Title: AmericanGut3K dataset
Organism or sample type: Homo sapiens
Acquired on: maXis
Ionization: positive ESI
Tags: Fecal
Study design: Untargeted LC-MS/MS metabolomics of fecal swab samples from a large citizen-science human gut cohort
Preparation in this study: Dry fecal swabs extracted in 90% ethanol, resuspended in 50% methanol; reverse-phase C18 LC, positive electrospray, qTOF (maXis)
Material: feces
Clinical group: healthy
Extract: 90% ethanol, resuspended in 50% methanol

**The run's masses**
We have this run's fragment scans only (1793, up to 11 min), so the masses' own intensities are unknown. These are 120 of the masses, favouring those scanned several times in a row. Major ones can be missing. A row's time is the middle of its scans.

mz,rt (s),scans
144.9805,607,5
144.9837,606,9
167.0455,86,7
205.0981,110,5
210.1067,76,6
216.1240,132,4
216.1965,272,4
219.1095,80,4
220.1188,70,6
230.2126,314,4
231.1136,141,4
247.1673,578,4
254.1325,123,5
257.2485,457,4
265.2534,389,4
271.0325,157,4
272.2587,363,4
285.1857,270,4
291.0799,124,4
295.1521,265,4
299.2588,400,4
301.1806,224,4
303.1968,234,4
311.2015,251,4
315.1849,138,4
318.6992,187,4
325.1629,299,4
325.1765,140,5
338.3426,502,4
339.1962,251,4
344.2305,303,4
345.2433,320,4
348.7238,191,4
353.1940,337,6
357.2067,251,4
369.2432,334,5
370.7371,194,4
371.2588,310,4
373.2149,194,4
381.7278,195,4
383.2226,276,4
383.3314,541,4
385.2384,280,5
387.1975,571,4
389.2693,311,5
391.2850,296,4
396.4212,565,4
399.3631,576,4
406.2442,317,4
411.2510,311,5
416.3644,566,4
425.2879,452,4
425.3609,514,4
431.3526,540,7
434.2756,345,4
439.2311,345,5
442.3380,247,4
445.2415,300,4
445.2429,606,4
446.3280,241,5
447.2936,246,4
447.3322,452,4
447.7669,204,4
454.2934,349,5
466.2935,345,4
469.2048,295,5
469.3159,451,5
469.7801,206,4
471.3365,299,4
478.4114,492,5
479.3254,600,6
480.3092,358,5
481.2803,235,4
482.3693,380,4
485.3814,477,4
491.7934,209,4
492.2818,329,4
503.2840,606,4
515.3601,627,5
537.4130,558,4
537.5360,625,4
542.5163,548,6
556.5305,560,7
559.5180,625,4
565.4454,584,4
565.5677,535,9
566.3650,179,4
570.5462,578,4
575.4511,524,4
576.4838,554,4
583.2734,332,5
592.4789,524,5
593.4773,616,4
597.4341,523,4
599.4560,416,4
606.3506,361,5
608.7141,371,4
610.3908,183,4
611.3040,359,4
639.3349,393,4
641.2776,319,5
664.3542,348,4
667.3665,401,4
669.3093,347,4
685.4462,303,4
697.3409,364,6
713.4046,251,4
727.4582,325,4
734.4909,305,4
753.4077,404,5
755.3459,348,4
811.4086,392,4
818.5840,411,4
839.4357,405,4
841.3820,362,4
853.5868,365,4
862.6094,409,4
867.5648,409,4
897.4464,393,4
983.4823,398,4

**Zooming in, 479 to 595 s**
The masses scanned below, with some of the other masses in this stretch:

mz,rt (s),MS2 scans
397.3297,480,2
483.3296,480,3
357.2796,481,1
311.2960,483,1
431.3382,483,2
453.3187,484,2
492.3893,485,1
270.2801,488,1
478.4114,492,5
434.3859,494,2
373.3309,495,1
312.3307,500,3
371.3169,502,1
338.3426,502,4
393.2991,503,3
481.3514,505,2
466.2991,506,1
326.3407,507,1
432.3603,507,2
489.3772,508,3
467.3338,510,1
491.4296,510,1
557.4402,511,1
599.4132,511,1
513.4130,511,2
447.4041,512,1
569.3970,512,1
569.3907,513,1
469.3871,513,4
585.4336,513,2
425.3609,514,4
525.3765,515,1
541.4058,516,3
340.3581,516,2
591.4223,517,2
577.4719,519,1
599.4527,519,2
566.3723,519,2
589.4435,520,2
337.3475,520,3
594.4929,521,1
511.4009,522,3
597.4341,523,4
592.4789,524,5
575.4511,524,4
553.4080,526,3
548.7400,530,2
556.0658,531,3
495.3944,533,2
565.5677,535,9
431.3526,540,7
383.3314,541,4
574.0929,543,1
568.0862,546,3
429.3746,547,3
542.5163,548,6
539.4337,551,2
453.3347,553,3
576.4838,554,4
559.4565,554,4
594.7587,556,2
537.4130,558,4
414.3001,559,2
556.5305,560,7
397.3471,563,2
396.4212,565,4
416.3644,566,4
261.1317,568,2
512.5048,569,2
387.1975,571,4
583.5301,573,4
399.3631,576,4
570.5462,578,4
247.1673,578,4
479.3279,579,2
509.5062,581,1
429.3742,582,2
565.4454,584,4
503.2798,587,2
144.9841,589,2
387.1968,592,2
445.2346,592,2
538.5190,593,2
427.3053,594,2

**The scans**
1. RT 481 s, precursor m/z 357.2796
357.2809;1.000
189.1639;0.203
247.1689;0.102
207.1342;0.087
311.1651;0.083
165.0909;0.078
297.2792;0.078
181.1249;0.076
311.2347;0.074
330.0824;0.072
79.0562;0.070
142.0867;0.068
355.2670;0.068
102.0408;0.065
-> Ion formula probably C24H37O2+. This scan alone may not settle the call.

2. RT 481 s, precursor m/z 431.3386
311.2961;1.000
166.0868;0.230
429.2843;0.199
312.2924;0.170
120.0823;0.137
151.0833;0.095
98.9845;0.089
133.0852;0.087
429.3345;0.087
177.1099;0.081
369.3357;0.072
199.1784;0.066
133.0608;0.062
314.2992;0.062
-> By mass alone: 120.0823 C8H10N+.

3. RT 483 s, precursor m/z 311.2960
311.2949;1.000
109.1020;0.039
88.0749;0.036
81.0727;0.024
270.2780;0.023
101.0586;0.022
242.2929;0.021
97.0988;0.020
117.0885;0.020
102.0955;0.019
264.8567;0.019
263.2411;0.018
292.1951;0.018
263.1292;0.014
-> Ion formula probably C20H39O2+. This scan alone may not settle the call.

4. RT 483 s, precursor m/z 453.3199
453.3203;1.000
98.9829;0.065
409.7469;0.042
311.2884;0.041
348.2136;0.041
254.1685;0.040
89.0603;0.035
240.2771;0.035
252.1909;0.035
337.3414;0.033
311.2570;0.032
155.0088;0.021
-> Ion formula probably C26H45O6+. This scan alone may not settle the call.

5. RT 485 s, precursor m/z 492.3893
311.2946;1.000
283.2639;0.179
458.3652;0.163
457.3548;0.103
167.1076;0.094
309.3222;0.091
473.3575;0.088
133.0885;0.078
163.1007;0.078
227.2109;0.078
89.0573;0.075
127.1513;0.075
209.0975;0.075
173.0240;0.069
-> [M+NH4]+ of C26H50O7; probably 2-[2-[2-(2-octadecanoyloxyethoxy)ethoxy]ethoxy]acetic acid, CCCCCCCCCCCCCCCCCC(=O)OCCOCCOCCOCC(=O)O or a near isomer. This scan alone may not settle the call. Confidence 0.73.
Peaks: 457.3548 C26H49O6+ (H2O + NH3 lost); 311.2946 C20H39O2+; 283.2639 C18H35O2+; 167.1076 C10H15O2+

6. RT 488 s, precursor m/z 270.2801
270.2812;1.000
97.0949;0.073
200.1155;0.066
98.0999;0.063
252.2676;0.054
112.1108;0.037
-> Ion formula probably C17H36NO+. This scan alone may not settle the call.

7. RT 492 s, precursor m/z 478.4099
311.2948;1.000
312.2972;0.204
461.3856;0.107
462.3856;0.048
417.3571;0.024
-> Ion formula C26H56NO6+; adduct and structure open. Much of the strong signal is not assigned to this ion.

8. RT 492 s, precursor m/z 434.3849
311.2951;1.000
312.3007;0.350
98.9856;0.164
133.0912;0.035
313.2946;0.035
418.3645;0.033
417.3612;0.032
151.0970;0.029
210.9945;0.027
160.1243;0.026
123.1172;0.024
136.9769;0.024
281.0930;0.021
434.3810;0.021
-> Ion formula C24H52NO5+; adduct and structure open. Much of the strong signal is not assigned to this ion.

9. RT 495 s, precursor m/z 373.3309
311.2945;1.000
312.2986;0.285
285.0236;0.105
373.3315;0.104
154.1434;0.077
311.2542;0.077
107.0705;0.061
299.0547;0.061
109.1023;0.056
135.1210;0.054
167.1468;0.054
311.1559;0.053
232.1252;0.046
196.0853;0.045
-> C22H45O4+; most likely C22H44O4 as [M+H]+. No structure assigned. This scan alone may not settle the call. Confidence 0.78.
Peaks: 373.3315 C22H45O4+ (precursor); 311.2945 C20H39O2+ (C2H6O2 lost); 109.1023 C8H13+; 107.0705 C4H11O3+
Possible structures for C22H44O4 [M+H]+ (probability): 2-(2-hydroxyethoxy)ethyl octadecanoate, CCCCCCCCCCCCCCCCCC(=O)OCCOCCO 0.29; 2-(2-hydroxyethoxy)ethyl 16-methylheptadecanoate, CC(C)CCCCCCCCCCCCCCC(=O)OCCOCCO 0.14; 2-(2-hydroxyethoxy)ethyl 2-octyldecanoate, CCCCCCCCC(CCCCCCCC)C(=O)OCCOCCO 0.04; not listed 0.53

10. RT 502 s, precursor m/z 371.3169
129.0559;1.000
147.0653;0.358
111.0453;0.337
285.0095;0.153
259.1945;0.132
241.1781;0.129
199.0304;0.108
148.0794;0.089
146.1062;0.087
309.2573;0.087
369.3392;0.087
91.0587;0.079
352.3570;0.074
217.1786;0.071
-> Ion formula C22H43O4+; adduct and structure open. This scan alone may not settle the call. Confidence 0.97.
Peaks: 147.0653 C6H11O4+; 129.0559 C6H9O3+; 111.0453 C6H7O2+

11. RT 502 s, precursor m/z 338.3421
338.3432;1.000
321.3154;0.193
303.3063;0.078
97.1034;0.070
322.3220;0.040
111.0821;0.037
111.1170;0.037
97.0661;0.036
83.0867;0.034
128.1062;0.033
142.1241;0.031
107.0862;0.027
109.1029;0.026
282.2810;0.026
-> A weak lead: FA 22:1 amide, C22H43NO, [M+H]+. Confidence 0.50.
Peaks: 338.3432 C22H44NO+ (precursor); 321.3154 C22H41O+ (NH3 lost); 303.3063 C22H39+ (H2O + NH3 lost); 282.2810 C18H36NO+ (C4H8 lost); 142.1241 C8H16NO+; 111.1170 C8H15+; 107.0862 C8H11+; 97.0661 C6H9O+; 83.0867 C6H11+

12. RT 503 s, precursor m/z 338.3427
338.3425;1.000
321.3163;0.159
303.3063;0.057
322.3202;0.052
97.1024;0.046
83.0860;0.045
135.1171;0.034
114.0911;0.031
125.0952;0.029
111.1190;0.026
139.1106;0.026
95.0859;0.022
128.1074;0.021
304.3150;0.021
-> Lipid FA 22:1 amide (C22H43NO, [M+H]+); chains and positions are not fixed. Confidence 0.93.
Peaks: 338.3425 C22H44NO+ (precursor); 321.3163 C22H41O+ (NH3 lost); 303.3063 C22H39+ (H2O + NH3 lost); 135.1171 C10H15+; 128.1074 C7H14NO+; 114.0911 C6H12NO+; 97.1024 C7H13+; 95.0859 C7H11+; 83.0860 C6H11+

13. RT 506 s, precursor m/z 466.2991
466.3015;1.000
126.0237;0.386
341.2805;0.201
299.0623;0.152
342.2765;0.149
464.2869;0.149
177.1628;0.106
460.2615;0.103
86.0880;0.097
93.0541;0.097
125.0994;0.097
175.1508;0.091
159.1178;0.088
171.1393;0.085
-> Ion formula probably C26H44NO4S+.

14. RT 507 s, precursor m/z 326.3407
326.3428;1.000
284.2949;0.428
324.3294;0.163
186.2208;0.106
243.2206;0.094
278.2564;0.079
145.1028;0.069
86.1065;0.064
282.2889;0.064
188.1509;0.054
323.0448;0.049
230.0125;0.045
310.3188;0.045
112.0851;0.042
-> Ion formula probably C21H44NO+.

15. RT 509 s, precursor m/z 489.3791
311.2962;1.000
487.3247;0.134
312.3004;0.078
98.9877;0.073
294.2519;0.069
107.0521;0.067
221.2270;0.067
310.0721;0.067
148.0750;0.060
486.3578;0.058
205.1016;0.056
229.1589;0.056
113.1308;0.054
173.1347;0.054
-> Ion formula C27H53O7+; adduct and structure open. This scan alone may not settle the call. Confidence 0.95.
Peaks: 311.2962 C20H39O2+; 229.1589 C16H21O+; 221.2270 C16H29+

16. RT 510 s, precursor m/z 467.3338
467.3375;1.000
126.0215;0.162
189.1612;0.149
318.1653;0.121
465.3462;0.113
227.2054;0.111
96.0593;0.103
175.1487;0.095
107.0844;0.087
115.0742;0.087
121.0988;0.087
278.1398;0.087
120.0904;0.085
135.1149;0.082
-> Ion formula probably C27H47O6+. This scan alone may not settle the call.

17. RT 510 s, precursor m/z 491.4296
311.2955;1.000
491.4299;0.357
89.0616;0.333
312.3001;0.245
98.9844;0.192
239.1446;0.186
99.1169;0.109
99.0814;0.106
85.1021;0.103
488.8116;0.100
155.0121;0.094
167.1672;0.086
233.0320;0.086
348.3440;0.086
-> Ion formula C28H59O6+; adduct and structure open. This scan alone may not settle the call. Much of the strong signal is not assigned to this ion.

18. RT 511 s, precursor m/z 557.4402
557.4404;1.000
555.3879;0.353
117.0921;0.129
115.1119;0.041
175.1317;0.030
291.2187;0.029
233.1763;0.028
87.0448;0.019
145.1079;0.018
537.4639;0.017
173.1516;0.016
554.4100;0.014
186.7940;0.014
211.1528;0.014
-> Ion formula probably C30H62NaO7+. This ion alone may not settle the call.

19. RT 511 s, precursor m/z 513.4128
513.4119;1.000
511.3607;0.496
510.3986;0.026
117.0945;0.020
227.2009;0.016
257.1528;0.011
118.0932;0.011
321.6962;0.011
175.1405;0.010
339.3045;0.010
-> Ion formula probably C28H58NaO6+. This ion alone may not settle the call.

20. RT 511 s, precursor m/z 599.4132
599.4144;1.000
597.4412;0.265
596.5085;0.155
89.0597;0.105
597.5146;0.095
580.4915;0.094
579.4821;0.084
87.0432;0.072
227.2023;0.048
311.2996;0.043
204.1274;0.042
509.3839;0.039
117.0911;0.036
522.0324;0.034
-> Ion formula probably C33H59O9+. This scan alone may not settle the call.

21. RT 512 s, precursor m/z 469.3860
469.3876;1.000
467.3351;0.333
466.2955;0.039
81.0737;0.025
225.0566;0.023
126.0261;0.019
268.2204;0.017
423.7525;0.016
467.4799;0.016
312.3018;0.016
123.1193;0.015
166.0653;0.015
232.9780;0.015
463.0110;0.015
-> Ion formula probably C26H54NaO5+. This ion alone may not settle the call.

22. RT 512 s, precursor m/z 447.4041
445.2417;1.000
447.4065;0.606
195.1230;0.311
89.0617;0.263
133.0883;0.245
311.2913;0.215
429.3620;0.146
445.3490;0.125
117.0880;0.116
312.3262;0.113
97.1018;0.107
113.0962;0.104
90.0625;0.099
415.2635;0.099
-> Ion formula C26H55O5+; adduct and structure open. This scan alone may not settle the call. Much of the strong signal is not assigned to this ion.

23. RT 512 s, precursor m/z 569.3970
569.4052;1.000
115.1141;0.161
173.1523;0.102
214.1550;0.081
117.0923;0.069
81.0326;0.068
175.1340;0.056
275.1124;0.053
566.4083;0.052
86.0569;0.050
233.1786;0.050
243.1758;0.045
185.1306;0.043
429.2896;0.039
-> By mass alone: 117.0923 C6H13O2+.

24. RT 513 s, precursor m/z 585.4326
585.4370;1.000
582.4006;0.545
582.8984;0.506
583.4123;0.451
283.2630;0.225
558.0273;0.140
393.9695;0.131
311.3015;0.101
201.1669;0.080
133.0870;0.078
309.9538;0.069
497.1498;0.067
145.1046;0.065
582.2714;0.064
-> Ion formula probably C33H61O8+. This scan alone may not settle the call. Much of the strong signal is not assigned to this ion.

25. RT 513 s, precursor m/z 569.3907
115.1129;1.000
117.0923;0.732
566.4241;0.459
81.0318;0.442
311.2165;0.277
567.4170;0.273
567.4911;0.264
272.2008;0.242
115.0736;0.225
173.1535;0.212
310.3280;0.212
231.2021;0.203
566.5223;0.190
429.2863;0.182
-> By mass alone: 117.0923 C6H13O2+, 115.1129 C7H15O+.

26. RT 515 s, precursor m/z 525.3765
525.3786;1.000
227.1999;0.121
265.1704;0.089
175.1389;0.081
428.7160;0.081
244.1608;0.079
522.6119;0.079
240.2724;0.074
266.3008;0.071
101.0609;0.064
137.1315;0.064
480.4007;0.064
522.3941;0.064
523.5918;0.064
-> Ion formula probably C28H54NaO7+. This ion alone may not settle the call.

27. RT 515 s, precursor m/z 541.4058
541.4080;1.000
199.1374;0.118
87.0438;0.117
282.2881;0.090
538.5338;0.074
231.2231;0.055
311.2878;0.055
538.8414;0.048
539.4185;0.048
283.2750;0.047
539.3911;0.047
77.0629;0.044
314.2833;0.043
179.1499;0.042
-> By mass alone: 87.0438 C4H7O2+.

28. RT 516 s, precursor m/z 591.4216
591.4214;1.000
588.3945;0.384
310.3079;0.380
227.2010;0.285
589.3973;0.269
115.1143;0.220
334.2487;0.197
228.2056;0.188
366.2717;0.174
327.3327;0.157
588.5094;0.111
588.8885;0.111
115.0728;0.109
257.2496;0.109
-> No annotation.

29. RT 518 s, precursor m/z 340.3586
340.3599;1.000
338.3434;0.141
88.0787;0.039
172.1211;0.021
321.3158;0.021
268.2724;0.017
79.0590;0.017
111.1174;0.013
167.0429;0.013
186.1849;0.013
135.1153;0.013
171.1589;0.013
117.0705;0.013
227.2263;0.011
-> Ion formula probably C22H46NO+. This scan alone may not settle the call.

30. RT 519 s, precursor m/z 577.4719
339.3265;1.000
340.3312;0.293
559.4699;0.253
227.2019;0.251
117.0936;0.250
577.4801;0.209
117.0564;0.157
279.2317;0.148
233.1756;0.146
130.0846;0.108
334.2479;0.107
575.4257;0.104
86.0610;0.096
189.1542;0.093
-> Ion formula probably C38H61N2O2+. This scan alone may not settle the call.

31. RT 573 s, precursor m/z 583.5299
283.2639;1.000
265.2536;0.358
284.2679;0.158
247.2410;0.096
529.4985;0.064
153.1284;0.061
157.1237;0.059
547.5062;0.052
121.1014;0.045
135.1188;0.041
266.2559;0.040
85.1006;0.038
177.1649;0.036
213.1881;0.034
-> C36H71O5+; most likely C36H70O5 as [M+H]+. No structure assigned. Confidence 0.97. Likely class: Fatty Acyls.
Peaks: 529.4985 C36H65O2+ (3 H2O lost); 283.2639 C18H35O2+; 265.2536 C18H33O+; 157.1237 C9H17O2+; 153.1284 C10H17O+; 121.1014 C9H13+
Possible structures for C36H70O5 [M+H]+ (probability): 12-(12-hydroxyoctadecanoyloxy)octadecanoic acid, CCCCCCC(O)CCCCCCCCCCC(=O)OC(CCCCCC)CCCCCCCCCCC(=O)O 0.13; 12-(7-hydroxyoctadecanoyloxy)octadecanoic acid, CCCCCCCCCCCC(O)CCCCCC(=O)OC(CCCCCC)CCCCCCCCCCC(=O)O 0.06; not listed 0.81

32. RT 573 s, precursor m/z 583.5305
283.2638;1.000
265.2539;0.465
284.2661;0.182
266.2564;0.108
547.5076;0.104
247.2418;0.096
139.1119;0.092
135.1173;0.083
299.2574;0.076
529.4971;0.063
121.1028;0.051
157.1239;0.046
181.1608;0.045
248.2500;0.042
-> Ion formula C36H71O5+; adduct and structure open. Confidence 0.99. Likely class: Fatty Acyls.
Peaks: 547.5076 C36H67O3+ (2 H2O lost); 529.4971 C36H65O2+ (3 H2O lost); 299.2574 C18H35O3+; 283.2638 C18H35O2+; 265.2539 C18H33O+; 247.2418 C18H31+; 157.1239 C9H17O2+; 139.1119 C9H15O+; 135.1173 C10H15+

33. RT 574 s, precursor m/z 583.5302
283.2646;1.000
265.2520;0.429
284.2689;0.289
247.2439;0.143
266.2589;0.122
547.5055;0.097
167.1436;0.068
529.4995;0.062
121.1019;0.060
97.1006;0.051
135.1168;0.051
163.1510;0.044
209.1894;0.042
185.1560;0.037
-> C36H71O5+; most likely C36H70O5 as [M+H]+. No structure assigned. Confidence 0.96. Likely class: Fatty Acyls.
Peaks: 529.4995 C36H65O2+ (3 H2O lost); 283.2646 C18H35O2+; 265.2520 C18H33O+; 247.2439 C18H31+; 167.1436 C11H19O+; 135.1168 C10H15+; 121.1019 C9H13+; 97.1006 C7H13+
Possible structures for C36H70O5 [M+H]+ (probability): 12-(12-hydroxyoctadecanoyloxy)octadecanoic acid, CCCCCCC(O)CCCCCCCCCCC(=O)OC(CCCCCC)CCCCCCCCCCC(=O)O 0.13; 12-(7-hydroxyoctadecanoyloxy)octadecanoic acid, CCCCCCCCCCCC(O)CCCCCC(=O)OC(CCCCCC)CCCCCCCCCCC(=O)O 0.06; not listed 0.81

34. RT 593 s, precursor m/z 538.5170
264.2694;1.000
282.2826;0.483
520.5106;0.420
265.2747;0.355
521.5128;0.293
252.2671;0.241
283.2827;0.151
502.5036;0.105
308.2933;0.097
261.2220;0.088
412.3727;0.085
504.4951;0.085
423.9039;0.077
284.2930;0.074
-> Level 3: Cer 18:1;O2/16:0 | C34H67NO3 | [M+H]+. Double-bond positions are not determined.
Peaks: 520.5106 C34H66NO2+ (H2O lost); 264.2694 C18H34N+; 261.2220 C18H29O+

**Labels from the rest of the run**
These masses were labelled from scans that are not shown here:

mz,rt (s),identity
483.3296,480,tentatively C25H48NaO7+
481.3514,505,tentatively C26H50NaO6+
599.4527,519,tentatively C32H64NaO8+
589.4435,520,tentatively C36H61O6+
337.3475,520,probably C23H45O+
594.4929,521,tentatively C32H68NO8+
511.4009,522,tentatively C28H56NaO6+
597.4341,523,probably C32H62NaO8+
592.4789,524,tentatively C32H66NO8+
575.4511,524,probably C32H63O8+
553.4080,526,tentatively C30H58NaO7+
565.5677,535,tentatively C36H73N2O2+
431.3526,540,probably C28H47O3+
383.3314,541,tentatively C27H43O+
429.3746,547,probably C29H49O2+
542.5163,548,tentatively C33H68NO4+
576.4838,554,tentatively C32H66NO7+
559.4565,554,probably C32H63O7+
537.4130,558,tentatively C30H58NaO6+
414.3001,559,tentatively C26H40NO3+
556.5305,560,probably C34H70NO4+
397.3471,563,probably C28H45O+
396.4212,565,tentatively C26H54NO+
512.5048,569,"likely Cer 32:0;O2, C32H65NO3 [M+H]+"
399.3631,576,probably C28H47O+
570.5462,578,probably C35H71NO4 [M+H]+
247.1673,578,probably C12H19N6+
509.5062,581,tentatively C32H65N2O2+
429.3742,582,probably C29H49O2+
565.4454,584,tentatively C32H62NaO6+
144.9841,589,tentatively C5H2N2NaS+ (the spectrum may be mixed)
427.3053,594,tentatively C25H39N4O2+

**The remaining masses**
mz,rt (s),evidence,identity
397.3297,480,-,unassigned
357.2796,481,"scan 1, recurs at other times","tentatively C24H37O2+ (perhaps background, or a peak's tail)"
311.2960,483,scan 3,tentatively C20H39O2+
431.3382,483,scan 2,unassigned
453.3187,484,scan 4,tentatively C26H45O6+
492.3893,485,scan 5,"likely 2-[2-[2-(2-octadecanoyloxyethoxy)ethoxy]ethoxy]acetic acid or an isomer, C26H50O7 [M+NH4]+, usually a lab contaminant"
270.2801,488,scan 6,tentatively C17H36NO+
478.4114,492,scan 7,probably C26H56NO6+ (the spectrum may be mixed)
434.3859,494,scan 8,probably C24H52NO5+ (the spectrum may be mixed)
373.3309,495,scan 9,probably C22H44O4 [M+H]+
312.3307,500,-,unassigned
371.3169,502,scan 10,probably C22H43O4+
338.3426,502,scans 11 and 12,"FA 22:1 amide, C22H43NO [M+H]+, usually a lab contaminant"
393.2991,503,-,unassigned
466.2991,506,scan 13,tentatively C26H44NO4S+
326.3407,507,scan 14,tentatively C21H44NO+
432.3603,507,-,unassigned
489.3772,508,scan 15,probably C27H53O7+
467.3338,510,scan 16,tentatively C27H47O6+
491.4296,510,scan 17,probably C28H59O6+ (the spectrum may be mixed)
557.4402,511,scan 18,tentatively C30H62NaO7+
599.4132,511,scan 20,tentatively C33H59O9+
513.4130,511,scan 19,tentatively C28H58NaO6+
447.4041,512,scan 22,probably C26H55O5+ (the spectrum may be mixed)
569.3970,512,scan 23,unassigned
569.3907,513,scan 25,unassigned
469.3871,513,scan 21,tentatively C26H54NaO5+
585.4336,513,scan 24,tentatively C33H61O8+ (the spectrum may be mixed)
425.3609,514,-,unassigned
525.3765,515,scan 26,tentatively C28H54NaO7+
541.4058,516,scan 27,unassigned
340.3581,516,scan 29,tentatively C22H46NO+
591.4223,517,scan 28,unassigned
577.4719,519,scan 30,tentatively C38H61N2O2+
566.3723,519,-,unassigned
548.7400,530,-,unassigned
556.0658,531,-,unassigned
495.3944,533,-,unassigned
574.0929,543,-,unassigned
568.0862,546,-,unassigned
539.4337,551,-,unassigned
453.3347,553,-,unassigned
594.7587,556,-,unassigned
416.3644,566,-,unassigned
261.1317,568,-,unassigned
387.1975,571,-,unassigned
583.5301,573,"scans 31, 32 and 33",probably C36H70O5 [M+H]+
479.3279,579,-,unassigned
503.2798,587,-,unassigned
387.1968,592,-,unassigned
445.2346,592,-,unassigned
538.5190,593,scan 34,"Cer 18:1;O2/16:0, C34H67NO3 [M+H]+"